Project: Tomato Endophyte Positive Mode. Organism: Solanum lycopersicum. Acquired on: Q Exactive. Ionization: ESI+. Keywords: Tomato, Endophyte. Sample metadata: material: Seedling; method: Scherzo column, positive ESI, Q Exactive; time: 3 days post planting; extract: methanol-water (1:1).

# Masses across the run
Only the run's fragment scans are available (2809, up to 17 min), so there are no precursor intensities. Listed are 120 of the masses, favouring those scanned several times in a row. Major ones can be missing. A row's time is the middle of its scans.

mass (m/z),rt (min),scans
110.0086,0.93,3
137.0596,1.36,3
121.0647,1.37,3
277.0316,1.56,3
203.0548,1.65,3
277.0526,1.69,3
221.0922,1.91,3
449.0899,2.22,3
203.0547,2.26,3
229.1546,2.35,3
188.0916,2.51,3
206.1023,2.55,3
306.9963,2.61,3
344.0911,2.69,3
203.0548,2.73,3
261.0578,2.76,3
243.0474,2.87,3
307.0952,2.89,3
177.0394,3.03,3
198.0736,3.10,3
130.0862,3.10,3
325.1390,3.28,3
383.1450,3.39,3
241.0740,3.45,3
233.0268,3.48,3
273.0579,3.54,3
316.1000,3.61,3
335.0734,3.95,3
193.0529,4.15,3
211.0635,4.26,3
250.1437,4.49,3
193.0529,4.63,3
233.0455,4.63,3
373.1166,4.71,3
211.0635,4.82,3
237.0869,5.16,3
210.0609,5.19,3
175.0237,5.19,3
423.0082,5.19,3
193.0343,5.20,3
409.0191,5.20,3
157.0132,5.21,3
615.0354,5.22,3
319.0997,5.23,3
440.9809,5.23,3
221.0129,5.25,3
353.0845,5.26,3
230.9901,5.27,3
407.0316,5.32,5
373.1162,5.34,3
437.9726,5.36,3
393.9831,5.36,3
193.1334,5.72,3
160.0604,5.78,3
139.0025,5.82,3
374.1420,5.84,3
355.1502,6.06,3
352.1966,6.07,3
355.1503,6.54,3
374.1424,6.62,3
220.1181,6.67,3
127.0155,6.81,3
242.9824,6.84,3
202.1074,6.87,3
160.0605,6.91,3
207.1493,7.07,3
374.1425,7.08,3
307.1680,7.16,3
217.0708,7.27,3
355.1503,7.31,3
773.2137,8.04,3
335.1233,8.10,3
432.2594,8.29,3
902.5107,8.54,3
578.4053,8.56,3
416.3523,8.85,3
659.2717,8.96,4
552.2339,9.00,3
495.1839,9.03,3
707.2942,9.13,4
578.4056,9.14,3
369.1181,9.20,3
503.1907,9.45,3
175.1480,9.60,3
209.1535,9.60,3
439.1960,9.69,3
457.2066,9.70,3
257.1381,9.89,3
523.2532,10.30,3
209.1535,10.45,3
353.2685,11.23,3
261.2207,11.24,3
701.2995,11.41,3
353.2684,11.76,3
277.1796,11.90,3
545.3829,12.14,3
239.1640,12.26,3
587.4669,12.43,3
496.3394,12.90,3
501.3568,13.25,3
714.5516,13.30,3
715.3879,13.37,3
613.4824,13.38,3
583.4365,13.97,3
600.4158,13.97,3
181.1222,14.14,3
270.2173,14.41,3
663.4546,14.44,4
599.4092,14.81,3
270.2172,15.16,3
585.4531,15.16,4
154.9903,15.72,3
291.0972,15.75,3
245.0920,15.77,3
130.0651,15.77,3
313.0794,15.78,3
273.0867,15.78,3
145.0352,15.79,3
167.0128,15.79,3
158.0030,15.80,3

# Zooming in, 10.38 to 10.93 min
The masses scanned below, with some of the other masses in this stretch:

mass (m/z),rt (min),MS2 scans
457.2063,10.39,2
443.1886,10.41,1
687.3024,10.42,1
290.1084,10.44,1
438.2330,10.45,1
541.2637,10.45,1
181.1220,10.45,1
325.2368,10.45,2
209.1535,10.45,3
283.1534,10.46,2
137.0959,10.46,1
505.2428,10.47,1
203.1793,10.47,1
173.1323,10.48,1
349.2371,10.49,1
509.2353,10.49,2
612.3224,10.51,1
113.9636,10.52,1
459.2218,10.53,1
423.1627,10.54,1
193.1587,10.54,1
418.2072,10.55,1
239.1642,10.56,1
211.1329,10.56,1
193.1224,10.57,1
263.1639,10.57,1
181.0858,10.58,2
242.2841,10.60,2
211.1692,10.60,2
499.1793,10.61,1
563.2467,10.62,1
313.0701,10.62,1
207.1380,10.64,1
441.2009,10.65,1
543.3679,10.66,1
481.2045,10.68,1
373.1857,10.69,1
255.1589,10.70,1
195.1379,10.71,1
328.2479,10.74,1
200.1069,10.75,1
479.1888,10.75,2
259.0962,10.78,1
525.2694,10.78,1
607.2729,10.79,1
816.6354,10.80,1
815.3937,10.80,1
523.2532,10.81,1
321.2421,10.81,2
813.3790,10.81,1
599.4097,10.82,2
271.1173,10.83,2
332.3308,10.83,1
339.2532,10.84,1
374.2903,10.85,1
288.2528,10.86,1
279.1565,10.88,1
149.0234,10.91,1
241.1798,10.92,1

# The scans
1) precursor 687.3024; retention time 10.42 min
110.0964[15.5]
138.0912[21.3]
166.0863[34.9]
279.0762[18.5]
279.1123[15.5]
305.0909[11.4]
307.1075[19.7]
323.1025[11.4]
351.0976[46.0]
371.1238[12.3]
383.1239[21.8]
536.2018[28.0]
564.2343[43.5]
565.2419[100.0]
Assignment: Ion formula probably C37H43N4O9+. (p = 0.81). Likely class: Tetrapyrroles and derivatives.
Fragment ions:
  m/z 565.2419 C32H37O9+ (C5H6N4 lost)
  m/z 564.2343 C30H34N3O8+ (C7H9NO lost)
  m/z 536.2018 C28H30N3O8+ (C9H13NO lost)
  m/z 383.1239 C20H19N2O6+
  m/z 371.1238 C19H19N2O6+
  m/z 351.0976 C19H15N2O5+
  m/z 323.1025 C18H15N2O4+
  m/z 307.1075 C18H15N2O3+
  m/z 305.0909 C18H13N2O3+
  m/z 279.1123 C17H15N2O2+
  m/z 279.0762 C16H11N2O3+
  m/z 166.0863 C9H12NO2+
  m/z 138.0912 C8H12NO+
  m/z 110.0964 C7H12N+

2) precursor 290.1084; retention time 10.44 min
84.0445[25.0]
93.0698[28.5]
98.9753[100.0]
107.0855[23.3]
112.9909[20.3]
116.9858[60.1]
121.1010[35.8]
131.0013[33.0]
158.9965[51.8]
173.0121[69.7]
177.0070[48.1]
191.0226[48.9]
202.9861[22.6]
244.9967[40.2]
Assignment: Small ions: 84.0445 C4H6NO+. Often a marker: 84.0445 (glutamate or glutamine fragment); isomers are possible. Formula: undetermined. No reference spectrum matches.

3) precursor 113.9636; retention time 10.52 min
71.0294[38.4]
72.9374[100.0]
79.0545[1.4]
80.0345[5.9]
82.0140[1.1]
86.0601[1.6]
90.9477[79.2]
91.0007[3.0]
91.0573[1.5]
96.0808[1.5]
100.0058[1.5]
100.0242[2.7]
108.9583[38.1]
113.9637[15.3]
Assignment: Likely iron adduct ion: FeC2H4NO+. (p = 0.97)

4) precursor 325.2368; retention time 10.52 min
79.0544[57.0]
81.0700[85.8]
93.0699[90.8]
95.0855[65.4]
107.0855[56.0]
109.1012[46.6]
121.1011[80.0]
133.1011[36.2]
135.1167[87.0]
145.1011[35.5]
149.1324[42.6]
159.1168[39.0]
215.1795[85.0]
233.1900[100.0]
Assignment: Likely the lipid MG 16:3 (C19H32O4, [M+H]+). (p = 0.88).
Fragment ions:
  m/z 233.1900 C16H25O+ (C3H8O3 lost)
  m/z 215.1795 C16H23+
  m/z 159.1168 C12H15+
  m/z 149.1324 C11H17+ (C8H16O4 lost)
  m/z 145.1011 C11H13+
  m/z 135.1167 C10H15+ (C9H18O4 lost)
  m/z 133.1011 C10H13+ (C9H20O4 lost)
  m/z 121.1011 C9H13+
  m/z 109.1012 C8H13+
  m/z 107.0855 C8H11+
  m/z 95.0855 C7H11+
  m/z 93.0699 C7H9+
  m/z 81.0700 C6H9+
  m/z 79.0544 C6H7+

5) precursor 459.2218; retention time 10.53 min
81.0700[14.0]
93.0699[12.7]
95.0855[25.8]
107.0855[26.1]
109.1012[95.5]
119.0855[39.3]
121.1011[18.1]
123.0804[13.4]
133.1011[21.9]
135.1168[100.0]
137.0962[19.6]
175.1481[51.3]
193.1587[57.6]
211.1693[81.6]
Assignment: [M+H]+ of C22H34O10; a weak lead is CC1=CC(=O)CC(C)(C)C1CCC(C)OC1OC(COC(=O)CC(=O)O)C(O)C(O)C1O or something close to it. (p = 0.52). Likely class: Fatty Acyls.
Fragment ions:
  m/z 211.1693 C13H23O2+
  m/z 193.1587 C13H21O+
  m/z 175.1481 C13H19+
  m/z 137.0962 C9H13O+
  m/z 135.1168 C10H15+
  m/z 133.1011 C10H13+
  m/z 123.0804 C8H11O+
  m/z 121.1011 C9H13+
  m/z 119.0855 C9H11+
  m/z 109.1012 C8H13+
  m/z 107.0855 C8H11+
  m/z 95.0855 C7H11+
  m/z 93.0699 C7H9+
  m/z 81.0700 C6H9+
Structure candidates for C22H34O10 [M+H]+, most likely first:
  CC1=CC(=O)CC(C)(C)C1CCC(C)OC1OC(COC(=O)CC(=O)O)C(O)C(O)C1O, p=0.40
  other, p=0.60

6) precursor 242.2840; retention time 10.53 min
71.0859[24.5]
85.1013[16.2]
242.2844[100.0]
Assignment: Ion formula C16H36N+; adduct and structure open. (p = 1.00). Likely class: Organonitrogen compounds.
Fragment ions:
  m/z 242.2844 C16H36N+ precursor
  m/z 85.1013 C6H13+ (C10H23N lost)
  m/z 71.0859 C5H11+ (C11H25N lost)

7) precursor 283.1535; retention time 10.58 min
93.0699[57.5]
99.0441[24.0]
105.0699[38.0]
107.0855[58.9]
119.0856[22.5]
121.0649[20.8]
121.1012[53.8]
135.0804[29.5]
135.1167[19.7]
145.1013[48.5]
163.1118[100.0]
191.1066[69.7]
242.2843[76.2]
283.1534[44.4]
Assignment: C15H23O5+; most likely C15H22O5 as [M+H]+. No structure assigned. (p = 0.74).
Fragment ions:
  m/z 283.1534 C15H23O5+ precursor
  m/z 191.1066 C12H15O2+ (C3H8O3 lost)
  m/z 163.1118 C11H15O+ (C4H8O4 lost)
  m/z 145.1013 C11H13+ (C4H10O5 lost)
  m/z 135.1167 C10H15+ (C5H8O5 lost)
  m/z 135.0804 C9H11O+ (C6H12O4 lost)
  m/z 121.1012 C9H13+ (C6H10O5 lost)
  m/z 121.0649 C8H9O+ (C7H14O4 lost)
  m/z 119.0856 C9H11+ (C6H12O5 lost)
  m/z 107.0855 C8H11+ (C7H12O5 lost)
  m/z 105.0699 C8H9+ (C7H14O5 lost)
  m/z 99.0441 C5H7O2+ (C10H16O3 lost)
  m/z 93.0699 C7H9+ (C8H14O5 lost)

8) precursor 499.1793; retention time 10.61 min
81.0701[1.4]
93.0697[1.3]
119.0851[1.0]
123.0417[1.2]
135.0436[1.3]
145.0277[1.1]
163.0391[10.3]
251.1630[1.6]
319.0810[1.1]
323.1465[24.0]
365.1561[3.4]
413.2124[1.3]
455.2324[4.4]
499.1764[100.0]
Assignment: Neutral losses: C6H8O6 to 323.1465. Small ions: 93.0697 C7H9+, 81.0701 C6H9+. Formula: undetermined. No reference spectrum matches.

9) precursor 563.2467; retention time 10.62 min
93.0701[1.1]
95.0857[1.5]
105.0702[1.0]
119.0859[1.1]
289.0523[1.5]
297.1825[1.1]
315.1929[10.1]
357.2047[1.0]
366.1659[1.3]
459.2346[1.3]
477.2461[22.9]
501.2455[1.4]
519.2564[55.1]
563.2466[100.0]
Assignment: C27H40NaO11+; most likely C27H40O11 as [M+Na]+. No structure assigned. (p = 0.99).
Fragment ions:
  m/z 563.2466 C27H40NaO11+ precursor
  m/z 519.2564 C26H40NaO9+ (CO2 lost)
  m/z 477.2461 C24H38NaO8+ (C3H2O3 lost)
  m/z 315.1929 C18H28NaO3+

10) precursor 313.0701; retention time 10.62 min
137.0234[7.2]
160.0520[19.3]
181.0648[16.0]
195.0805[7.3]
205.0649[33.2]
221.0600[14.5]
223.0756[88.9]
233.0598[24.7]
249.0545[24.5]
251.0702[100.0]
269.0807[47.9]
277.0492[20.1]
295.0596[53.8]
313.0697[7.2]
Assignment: C17H13O6+; most likely C17H12O6 as [M+H]+. No structure assigned. (p = 1.00). Likely class: Naphthalenes.
Fragment ions:
  m/z 313.0697 C17H13O6+ precursor
  m/z 295.0596 C17H11O5+ (H2O lost)
  m/z 277.0492 C17H9O4+ (2 H2O lost)
  m/z 269.0807 C16H13O4+ (CO2 lost)
  m/z 251.0702 C16H11O3+ (CH2O3 lost)
  m/z 249.0545 C16H9O3+ (CH2O2 + H2O lost)
  m/z 233.0598 C16H9O2+ (CH4O4 lost)
  m/z 223.0756 C15H11O2+ (C2H2O4 lost)
  m/z 221.0600 C15H9O2+ (C2H4O4 lost)
  m/z 205.0649 C15H9O+ (C2H4O5 lost)
  m/z 195.0805 C14H11O+ (C3H2O5 lost)
  m/z 181.0648 C13H9O+ (C4H4O5 lost)
  m/z 160.0520 C10H8O2+•
  m/z 137.0234 C7H5O3+ (C10H8O3 lost)

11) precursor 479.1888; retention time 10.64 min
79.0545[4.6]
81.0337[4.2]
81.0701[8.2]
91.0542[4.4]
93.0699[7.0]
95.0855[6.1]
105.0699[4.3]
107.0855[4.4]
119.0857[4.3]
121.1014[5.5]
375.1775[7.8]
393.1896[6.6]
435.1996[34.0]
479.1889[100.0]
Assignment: C22H32NaO10+; most likely C22H32O10 as [M+Na]+. No structure assigned. (p = 0.98).
Fragment ions:
  m/z 479.1889 C22H32NaO10+ precursor
  m/z 435.1996 C21H32NaO8+ (CO2 lost)
  m/z 375.1775 C19H28NaO6+ (C3H4O4 lost)
  m/z 121.1014 C9H13+
  m/z 119.0857 C9H11+
  m/z 107.0855 C8H11+
  m/z 105.0699 C8H9+
  m/z 95.0855 C7H11+
  m/z 93.0699 C7H9+
  m/z 91.0542 C7H7+
  m/z 81.0701 C6H9+
  m/z 81.0337 C5H5O+
  m/z 79.0545 C6H7+

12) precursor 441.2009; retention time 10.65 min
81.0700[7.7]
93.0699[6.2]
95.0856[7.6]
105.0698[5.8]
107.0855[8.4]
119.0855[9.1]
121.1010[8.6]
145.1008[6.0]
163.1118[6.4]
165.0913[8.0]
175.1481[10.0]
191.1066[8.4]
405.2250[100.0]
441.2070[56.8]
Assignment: Neutral losses: HCl to 405.2250. Small ions: 165.0913 C10H13O2+, 163.1118 C11H15O+, 145.1008 C11H13+, 121.1010 C9H13+, 119.0855 C9H11+, 107.0855 C8H11+, 105.0698 C8H9+, 95.0856 C7H11+, 93.0699 C7H9+, 81.0700 C6H9+. Formula: undetermined. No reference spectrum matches.

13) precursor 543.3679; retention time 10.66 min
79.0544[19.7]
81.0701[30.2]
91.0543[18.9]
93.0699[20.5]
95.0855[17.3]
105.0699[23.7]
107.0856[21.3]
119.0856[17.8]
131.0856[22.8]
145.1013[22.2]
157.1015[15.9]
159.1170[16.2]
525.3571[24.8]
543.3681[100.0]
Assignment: Ion formula C33H51O6+; adduct and structure open. (p = 0.98).
Fragment ions:
  m/z 543.3681 C33H51O6+ precursor
  m/z 525.3571 C33H49O5+ (H2O lost)
  m/z 159.1170 C12H15+
  m/z 157.1015 C12H13+
  m/z 145.1013 C11H13+
  m/z 131.0856 C10H11+
  m/z 119.0856 C9H11+
  m/z 107.0856 C8H11+
  m/z 105.0699 C8H9+
  m/z 95.0855 C7H11+
  m/z 93.0699 C7H9+
  m/z 91.0543 C7H7+
  m/z 81.0701 C6H9+
  m/z 79.0544 C6H7+

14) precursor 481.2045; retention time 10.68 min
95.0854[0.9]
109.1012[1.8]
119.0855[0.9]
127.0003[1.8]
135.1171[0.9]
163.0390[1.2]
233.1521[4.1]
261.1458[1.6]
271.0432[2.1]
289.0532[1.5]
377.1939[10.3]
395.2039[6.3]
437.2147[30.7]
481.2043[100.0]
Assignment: C22H34NaO10+; most likely C22H34O10 as [M+Na]+. No structure assigned. (p = 0.98).
Fragment ions:
  m/z 481.2043 C22H34NaO10+ precursor
  m/z 437.2147 C21H34NaO8+ (CO2 lost)
  m/z 395.2039 C19H32NaO7+ (C3H2O3 lost)
  m/z 377.1939 C19H30NaO6+ (C3H4O4 lost)
  m/z 289.0532 C9H14NaO9+ (C13H20O lost)
  m/z 271.0432 C9H12NaO8+
  m/z 261.1458 C14H22NaO3+
  m/z 233.1521 C13H22NaO2+
  m/z 163.0390 C9H7O3+
  m/z 127.0003 C3H4NaO4+
  m/z 109.1012 C8H13+

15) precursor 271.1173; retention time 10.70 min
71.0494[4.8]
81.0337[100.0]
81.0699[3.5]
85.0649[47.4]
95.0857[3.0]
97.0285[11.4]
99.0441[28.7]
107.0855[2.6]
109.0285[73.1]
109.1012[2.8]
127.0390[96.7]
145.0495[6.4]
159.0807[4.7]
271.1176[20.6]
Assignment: Ion formula C13H19O6+; adduct and structure open. (p = 0.93).
Fragment ions:
  m/z 271.1176 C13H19O6+ precursor
  m/z 159.0807 C11H11O+
  m/z 145.0495 C6H9O4+ (C7H10O2 lost)
  m/z 127.0390 C6H7O3+ (C7H12O3 lost)
  m/z 109.0285 C6H5O2+ (C7H14O4 lost)
  m/z 99.0441 C5H7O2+ (C8H12O4 lost)
  m/z 97.0285 C5H5O2+ (C8H14O4 lost)
  m/z 85.0649 C5H9O+ (C8H10O5 lost)
  m/z 81.0337 C5H5O+ (C8H14O5 lost)
  m/z 71.0494 C4H7O+

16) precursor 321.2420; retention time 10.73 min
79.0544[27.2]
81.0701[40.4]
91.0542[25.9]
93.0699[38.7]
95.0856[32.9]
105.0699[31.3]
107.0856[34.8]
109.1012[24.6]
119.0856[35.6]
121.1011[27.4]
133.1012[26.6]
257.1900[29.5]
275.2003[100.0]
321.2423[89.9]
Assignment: Tentatively the lipid FA 18:4;O ethyl ester (C20H32O3, [M+H]+). (p = 0.68).
Fragment ions:
  m/z 321.2423 C20H33O3+ precursor
  m/z 275.2003 C18H27O2+ (C2H6O lost)
  m/z 257.1900 C18H25O+
  m/z 133.1012 C10H13+ (C10H20O3 lost)
  m/z 121.1011 C9H13+
  m/z 119.0856 C9H11+
  m/z 109.1012 C8H13+
  m/z 107.0856 C8H11+
  m/z 105.0699 C8H9+
  m/z 95.0856 C7H11+
  m/z 93.0699 C7H9+
  m/z 91.0542 C7H7+
  m/z 81.0701 C6H9+
  m/z 79.0544 C6H7+

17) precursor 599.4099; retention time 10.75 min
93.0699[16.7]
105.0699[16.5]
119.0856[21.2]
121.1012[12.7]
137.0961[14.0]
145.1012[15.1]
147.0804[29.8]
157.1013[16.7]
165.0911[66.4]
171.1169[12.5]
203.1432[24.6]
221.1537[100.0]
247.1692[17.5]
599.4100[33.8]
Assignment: Ion formula probably C40H55O4+. (p = 0.81).
Fragment ions:
  m/z 599.4100 C40H55O4+ precursor
  m/z 247.1692 C16H23O2+
  m/z 221.1537 C14H21O2+
  m/z 203.1432 C14H19O+
  m/z 171.1169 C13H15+
  m/z 165.0911 C10H13O2+
  m/z 157.1013 C12H13+
  m/z 147.0804 C10H11O+
  m/z 145.1012 C11H13+
  m/z 137.0961 C9H13O+
  m/z 121.1012 C9H13+
  m/z 119.0856 C9H11+
  m/z 105.0699 C8H9+
  m/z 93.0699 C7H9+

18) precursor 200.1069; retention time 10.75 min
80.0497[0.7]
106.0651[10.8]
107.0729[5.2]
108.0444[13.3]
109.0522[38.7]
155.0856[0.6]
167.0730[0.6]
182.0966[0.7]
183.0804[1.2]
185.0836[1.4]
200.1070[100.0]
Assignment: C13H14NO+; most likely C13H13NO as [M+H]+. No structure assigned. (p = 1.00). Likely class: Benzene and substituted derivatives.
Fragment ions:
  m/z 200.1070 C13H14NO+ precursor
  m/z 109.0522 C6H7NO+•
  m/z 108.0444 C6H6NO+ (C7H8 lost)
  m/z 107.0729 C7H9N+•
  m/z 106.0651 C7H8N+ (C6H6O lost)

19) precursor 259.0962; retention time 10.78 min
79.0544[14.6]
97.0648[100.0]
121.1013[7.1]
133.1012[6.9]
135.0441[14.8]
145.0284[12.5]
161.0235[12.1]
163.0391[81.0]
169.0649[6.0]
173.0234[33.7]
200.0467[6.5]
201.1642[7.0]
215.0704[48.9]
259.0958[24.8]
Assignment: Ion formula C15H15O4+; adduct and structure open. (p = 0.97).
Fragment ions:
  m/z 259.0958 C15H15O4+ precursor
  m/z 215.0704 C13H11O3+ (C2H4O lost)
  m/z 169.0649 C12H9O+ (C3H6O3 lost)
  m/z 163.0391 C9H7O3+ (C6H8O lost)
  m/z 161.0235 C9H5O3+ (C6H10O lost)
  m/z 145.0284 C9H5O2+ (C6H10O2 lost)
  m/z 135.0441 C8H7O2+ (C7H8O2 lost)
  m/z 97.0648 C6H9O+ (C9H6O3 lost)
  m/z 79.0544 C6H7+ (C9H8O4 lost)

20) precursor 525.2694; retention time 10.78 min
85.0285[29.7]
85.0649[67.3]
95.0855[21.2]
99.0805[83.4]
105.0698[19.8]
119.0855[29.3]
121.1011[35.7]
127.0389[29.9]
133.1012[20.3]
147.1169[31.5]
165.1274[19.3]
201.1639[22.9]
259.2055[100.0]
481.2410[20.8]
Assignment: Ion formula C27H41O10+; adduct and structure open. (p = 0.96).
Fragment ions:
  m/z 259.2055 C18H27O+
  m/z 201.1639 C15H21+
  m/z 165.1274 C11H17O+
  m/z 147.1169 C11H15+
  m/z 133.1012 C10H13+
  m/z 127.0389 C6H7O3+
  m/z 121.1011 C9H13+
  m/z 119.0855 C9H11+
  m/z 105.0698 C8H9+
  m/z 99.0805 C6H11O+
  m/z 95.0855 C7H11+
  m/z 85.0649 C5H9O+
  m/z 85.0285 C4H5O2+

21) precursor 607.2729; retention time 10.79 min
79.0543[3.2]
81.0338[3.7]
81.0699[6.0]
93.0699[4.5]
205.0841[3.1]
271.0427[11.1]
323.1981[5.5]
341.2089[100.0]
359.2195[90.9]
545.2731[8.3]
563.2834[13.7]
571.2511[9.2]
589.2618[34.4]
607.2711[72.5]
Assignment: C29H44NaO12+; most likely C29H44O12 as [M+Na]+. No structure assigned. (p = 0.96).
Fragment ions:
  m/z 607.2711 C29H44NaO12+ precursor
  m/z 589.2618 C29H42NaO11+ (H2O lost)
  m/z 563.2834 C28H44NaO10+ (CO2 lost)
  m/z 545.2731 C28H42NaO9+ (CH2O3 lost)
  m/z 359.2195 C20H32NaO4+
  m/z 341.2089 C20H30NaO3+
  m/z 323.1981 C20H28NaO2+
  m/z 271.0427 C9H12NaO8+
  m/z 93.0699 C7H9+
  m/z 81.0699 C6H9+

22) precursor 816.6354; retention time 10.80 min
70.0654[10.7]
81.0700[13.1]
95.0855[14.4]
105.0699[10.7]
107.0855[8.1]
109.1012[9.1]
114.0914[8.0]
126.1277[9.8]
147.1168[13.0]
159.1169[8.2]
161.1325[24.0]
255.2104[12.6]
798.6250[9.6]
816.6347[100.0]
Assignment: Ion formula probably C49H86NO8+. (p = 0.69).
Fragment ions:
  m/z 816.6347 C49H86NO8+ precursor
  m/z 798.6250 C49H84NO7+ (H2O lost)
  m/z 255.2104 C19H27+
  m/z 161.1325 C12H17+
  m/z 159.1169 C12H15+
  m/z 147.1168 C11H15+
  m/z 126.1277 C8H16N+
  m/z 114.0914 C6H12NO+
  m/z 109.1012 C8H13+
  m/z 107.0855 C8H11+
  m/z 105.0699 C8H9+
  m/z 95.0855 C7H11+
  m/z 81.0700 C6H9+
  m/z 70.0654 C4H8N+

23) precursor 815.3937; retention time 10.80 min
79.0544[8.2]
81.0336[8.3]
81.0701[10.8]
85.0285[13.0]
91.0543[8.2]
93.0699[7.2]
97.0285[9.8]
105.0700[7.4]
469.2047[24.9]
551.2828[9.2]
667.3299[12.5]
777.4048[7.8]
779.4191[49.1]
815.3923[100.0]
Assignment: Neutral losses: HCl to 779.4191. Small ions: 105.0700 C8H9+, 97.0285 C5H5O2+, 93.0699 C7H9+, 91.0543 C7H7+, 85.0285 C4H5O2+, 81.0701 C6H9+, 81.0336 C5H5O+, 79.0544 C6H7+. Often a marker: 91.0543 (benzyl or tropylium); isomers are possible. Formula: undetermined. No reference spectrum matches.

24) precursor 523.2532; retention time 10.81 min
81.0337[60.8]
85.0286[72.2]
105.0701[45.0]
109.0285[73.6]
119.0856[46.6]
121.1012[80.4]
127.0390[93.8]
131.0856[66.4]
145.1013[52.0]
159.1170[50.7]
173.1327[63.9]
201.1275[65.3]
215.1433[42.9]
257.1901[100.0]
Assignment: Candidate ion formulas, none certain: C27H39O10+, score 0.87. Assuming C27H39O10+: assigned ions: 257.1901 C18H25O+, 215.1433 C15H19O+, 201.1275 C14H17O+, 173.1327 C13H17+, 159.1170 C12H15+, 145.1013 C11H13+, 131.0856 C10H11+, 127.0390 C6H7O3+, 121.1012 C9H13+, 119.0856 C9H11+, 109.0285 C6H5O2+, 105.0701 C8H9+, 85.0286 C4H5O2+, 81.0337 C5H5O+. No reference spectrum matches.

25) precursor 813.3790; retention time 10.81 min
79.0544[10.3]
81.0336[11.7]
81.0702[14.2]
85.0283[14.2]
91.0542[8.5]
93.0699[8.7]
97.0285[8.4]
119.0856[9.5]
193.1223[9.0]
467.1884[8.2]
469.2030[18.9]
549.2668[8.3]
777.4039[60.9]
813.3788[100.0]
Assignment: Neutral losses: HCl to 777.4039. Small ions: 119.0856 C9H11+, 97.0285 C5H5O2+, 93.0699 C7H9+, 91.0542 C7H7+, 85.0283 C4H5O2+, 81.0702 C6H9+, 81.0336 C5H5O+, 79.0544 C6H7+. Formula: undetermined. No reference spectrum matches.

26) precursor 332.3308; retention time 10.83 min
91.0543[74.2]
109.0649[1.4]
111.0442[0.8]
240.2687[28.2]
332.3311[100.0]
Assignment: Benzyl-dimethyl-tetradecylammonium, CCCCCCCCCCCCCC[N+](C)(C)Cc1ccccc1 or a close isomer (C23H42N, [M]+). (p = 0.95). Likely class: Benzene and substituted derivatives.
Fragment ions:
  m/z 332.3311 C23H42N+ precursor
  m/z 240.2687 C16H34N+ (C7H8 lost)
  m/z 91.0543 C7H7+

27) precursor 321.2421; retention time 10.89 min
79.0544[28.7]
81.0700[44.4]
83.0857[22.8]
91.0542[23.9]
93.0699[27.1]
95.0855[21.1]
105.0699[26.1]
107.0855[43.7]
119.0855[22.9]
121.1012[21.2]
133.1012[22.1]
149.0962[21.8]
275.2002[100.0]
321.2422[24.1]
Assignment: Tentatively the lipid FA 18:4;O ethyl ester (C20H32O3, [M+H]+). (p = 0.69).
Fragment ions:
  m/z 321.2422 C20H33O3+ precursor
  m/z 275.2002 C18H27O2+ (C2H6O lost)
  m/z 149.0962 C10H13O+ (C10H20O2 lost)
  m/z 133.1012 C10H13+ (C10H20O3 lost)
  m/z 121.1012 C9H13+
  m/z 119.0855 C9H11+
  m/z 107.0855 C8H11+
  m/z 105.0699 C8H9+
  m/z 95.0855 C7H11+
  m/z 93.0699 C7H9+
  m/z 91.0542 C7H7+
  m/z 83.0857 C6H11+
  m/z 81.0700 C6H9+
  m/z 79.0544 C6H7+

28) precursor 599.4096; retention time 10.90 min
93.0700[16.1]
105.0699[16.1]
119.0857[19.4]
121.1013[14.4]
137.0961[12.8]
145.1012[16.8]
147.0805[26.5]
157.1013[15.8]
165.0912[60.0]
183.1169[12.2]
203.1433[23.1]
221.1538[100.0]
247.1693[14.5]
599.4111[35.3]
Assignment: Ion formula probably C40H55O4+. (p = 0.81).
Fragment ions:
  m/z 599.4111 C40H55O4+ precursor
  m/z 247.1693 C16H23O2+
  m/z 221.1538 C14H21O2+
  m/z 203.1433 C14H19O+
  m/z 183.1169 C14H15+
  m/z 165.0912 C10H13O2+
  m/z 157.1013 C12H13+
  m/z 147.0805 C10H11O+
  m/z 145.1012 C11H13+
  m/z 137.0961 C9H13O+
  m/z 121.1013 C9H13+
  m/z 119.0857 C9H11+
  m/z 105.0699 C8H9+
  m/z 93.0700 C7H9+

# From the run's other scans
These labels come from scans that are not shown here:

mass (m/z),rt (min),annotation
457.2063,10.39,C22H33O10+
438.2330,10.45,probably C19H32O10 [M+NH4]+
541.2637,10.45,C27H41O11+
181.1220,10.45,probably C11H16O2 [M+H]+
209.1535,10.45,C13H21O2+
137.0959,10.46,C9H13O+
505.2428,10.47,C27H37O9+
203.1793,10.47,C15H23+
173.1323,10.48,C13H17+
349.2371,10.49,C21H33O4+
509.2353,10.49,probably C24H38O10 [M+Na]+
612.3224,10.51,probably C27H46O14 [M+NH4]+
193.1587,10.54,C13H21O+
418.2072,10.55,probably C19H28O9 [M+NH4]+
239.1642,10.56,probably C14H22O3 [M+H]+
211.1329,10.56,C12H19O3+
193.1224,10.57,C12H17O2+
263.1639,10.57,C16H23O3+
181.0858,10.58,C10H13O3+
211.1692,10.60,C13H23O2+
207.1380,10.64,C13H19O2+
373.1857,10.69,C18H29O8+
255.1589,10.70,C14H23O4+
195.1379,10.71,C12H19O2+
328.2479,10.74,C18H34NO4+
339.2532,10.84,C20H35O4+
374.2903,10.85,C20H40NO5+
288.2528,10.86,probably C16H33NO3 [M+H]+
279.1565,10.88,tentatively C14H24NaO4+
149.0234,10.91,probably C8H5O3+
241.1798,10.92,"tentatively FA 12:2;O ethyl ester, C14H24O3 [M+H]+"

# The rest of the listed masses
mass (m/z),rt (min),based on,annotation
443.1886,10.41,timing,probably [M+Na]+ of the molecule that gives 438.2330 (C19H32O10)
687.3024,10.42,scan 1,tentatively C37H43N4O9+
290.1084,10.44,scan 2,unknown
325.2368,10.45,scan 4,"likely MG 16:3, C19H32O4 [M+H]+"
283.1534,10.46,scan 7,probably C15H22O5 [M+H]+
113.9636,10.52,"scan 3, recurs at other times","probably an iron adduct ion (perhaps background, or a peak's tail)"
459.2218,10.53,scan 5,"tentatively CC1=CC(=O)CC(C)(C)C1CCC(C)OC1OC(COC(=O)CC(=O)O)C(O)C(O)C1O or an isomer, C22H34O10 [M+H]+"
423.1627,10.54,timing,probably [M+Na]+ of the molecule that gives 418.2072 (C19H28O9)
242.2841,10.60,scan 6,C16H36N+
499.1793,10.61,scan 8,unknown
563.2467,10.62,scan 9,probably C27H40O11 [M+Na]+
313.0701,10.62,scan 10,probably C17H12O6 [M+H]+
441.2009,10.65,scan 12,unknown
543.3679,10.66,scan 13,C33H51O6+
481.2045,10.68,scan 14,probably C22H34O10 [M+Na]+
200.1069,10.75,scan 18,probably C13H13NO [M+H]+
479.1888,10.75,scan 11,probably C22H32O10 [M+Na]+
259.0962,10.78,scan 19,C15H15O4+
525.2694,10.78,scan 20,C27H41O10+
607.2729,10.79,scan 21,probably C29H44O12 [M+Na]+
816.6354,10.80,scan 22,tentatively C49H86NO8+
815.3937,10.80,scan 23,unknown
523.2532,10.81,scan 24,unknown
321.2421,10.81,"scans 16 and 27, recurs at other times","tentatively FA 18:4;O ethyl ester, C20H32O3 [M+H]+ (perhaps background, or a peak's tail)"
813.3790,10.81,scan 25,unknown
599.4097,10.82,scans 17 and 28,tentatively C40H55O4+
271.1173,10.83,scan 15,C13H19O6+
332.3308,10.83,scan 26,"Benzyl-dimethyl-tetradecylammonium or an isomer, C23H42N [M]+, usually a lab contaminant"

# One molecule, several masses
- At 10.45 min, 2 masses probably come from one molecule, C19H32O10: 438.2330 [M+NH4]+ and 443.1886 [M+Na]+.
- At 10.55 min, 2 masses probably come from one molecule, C19H28O9: 418.2072 [M+NH4]+ and 423.1627 [M+Na]+.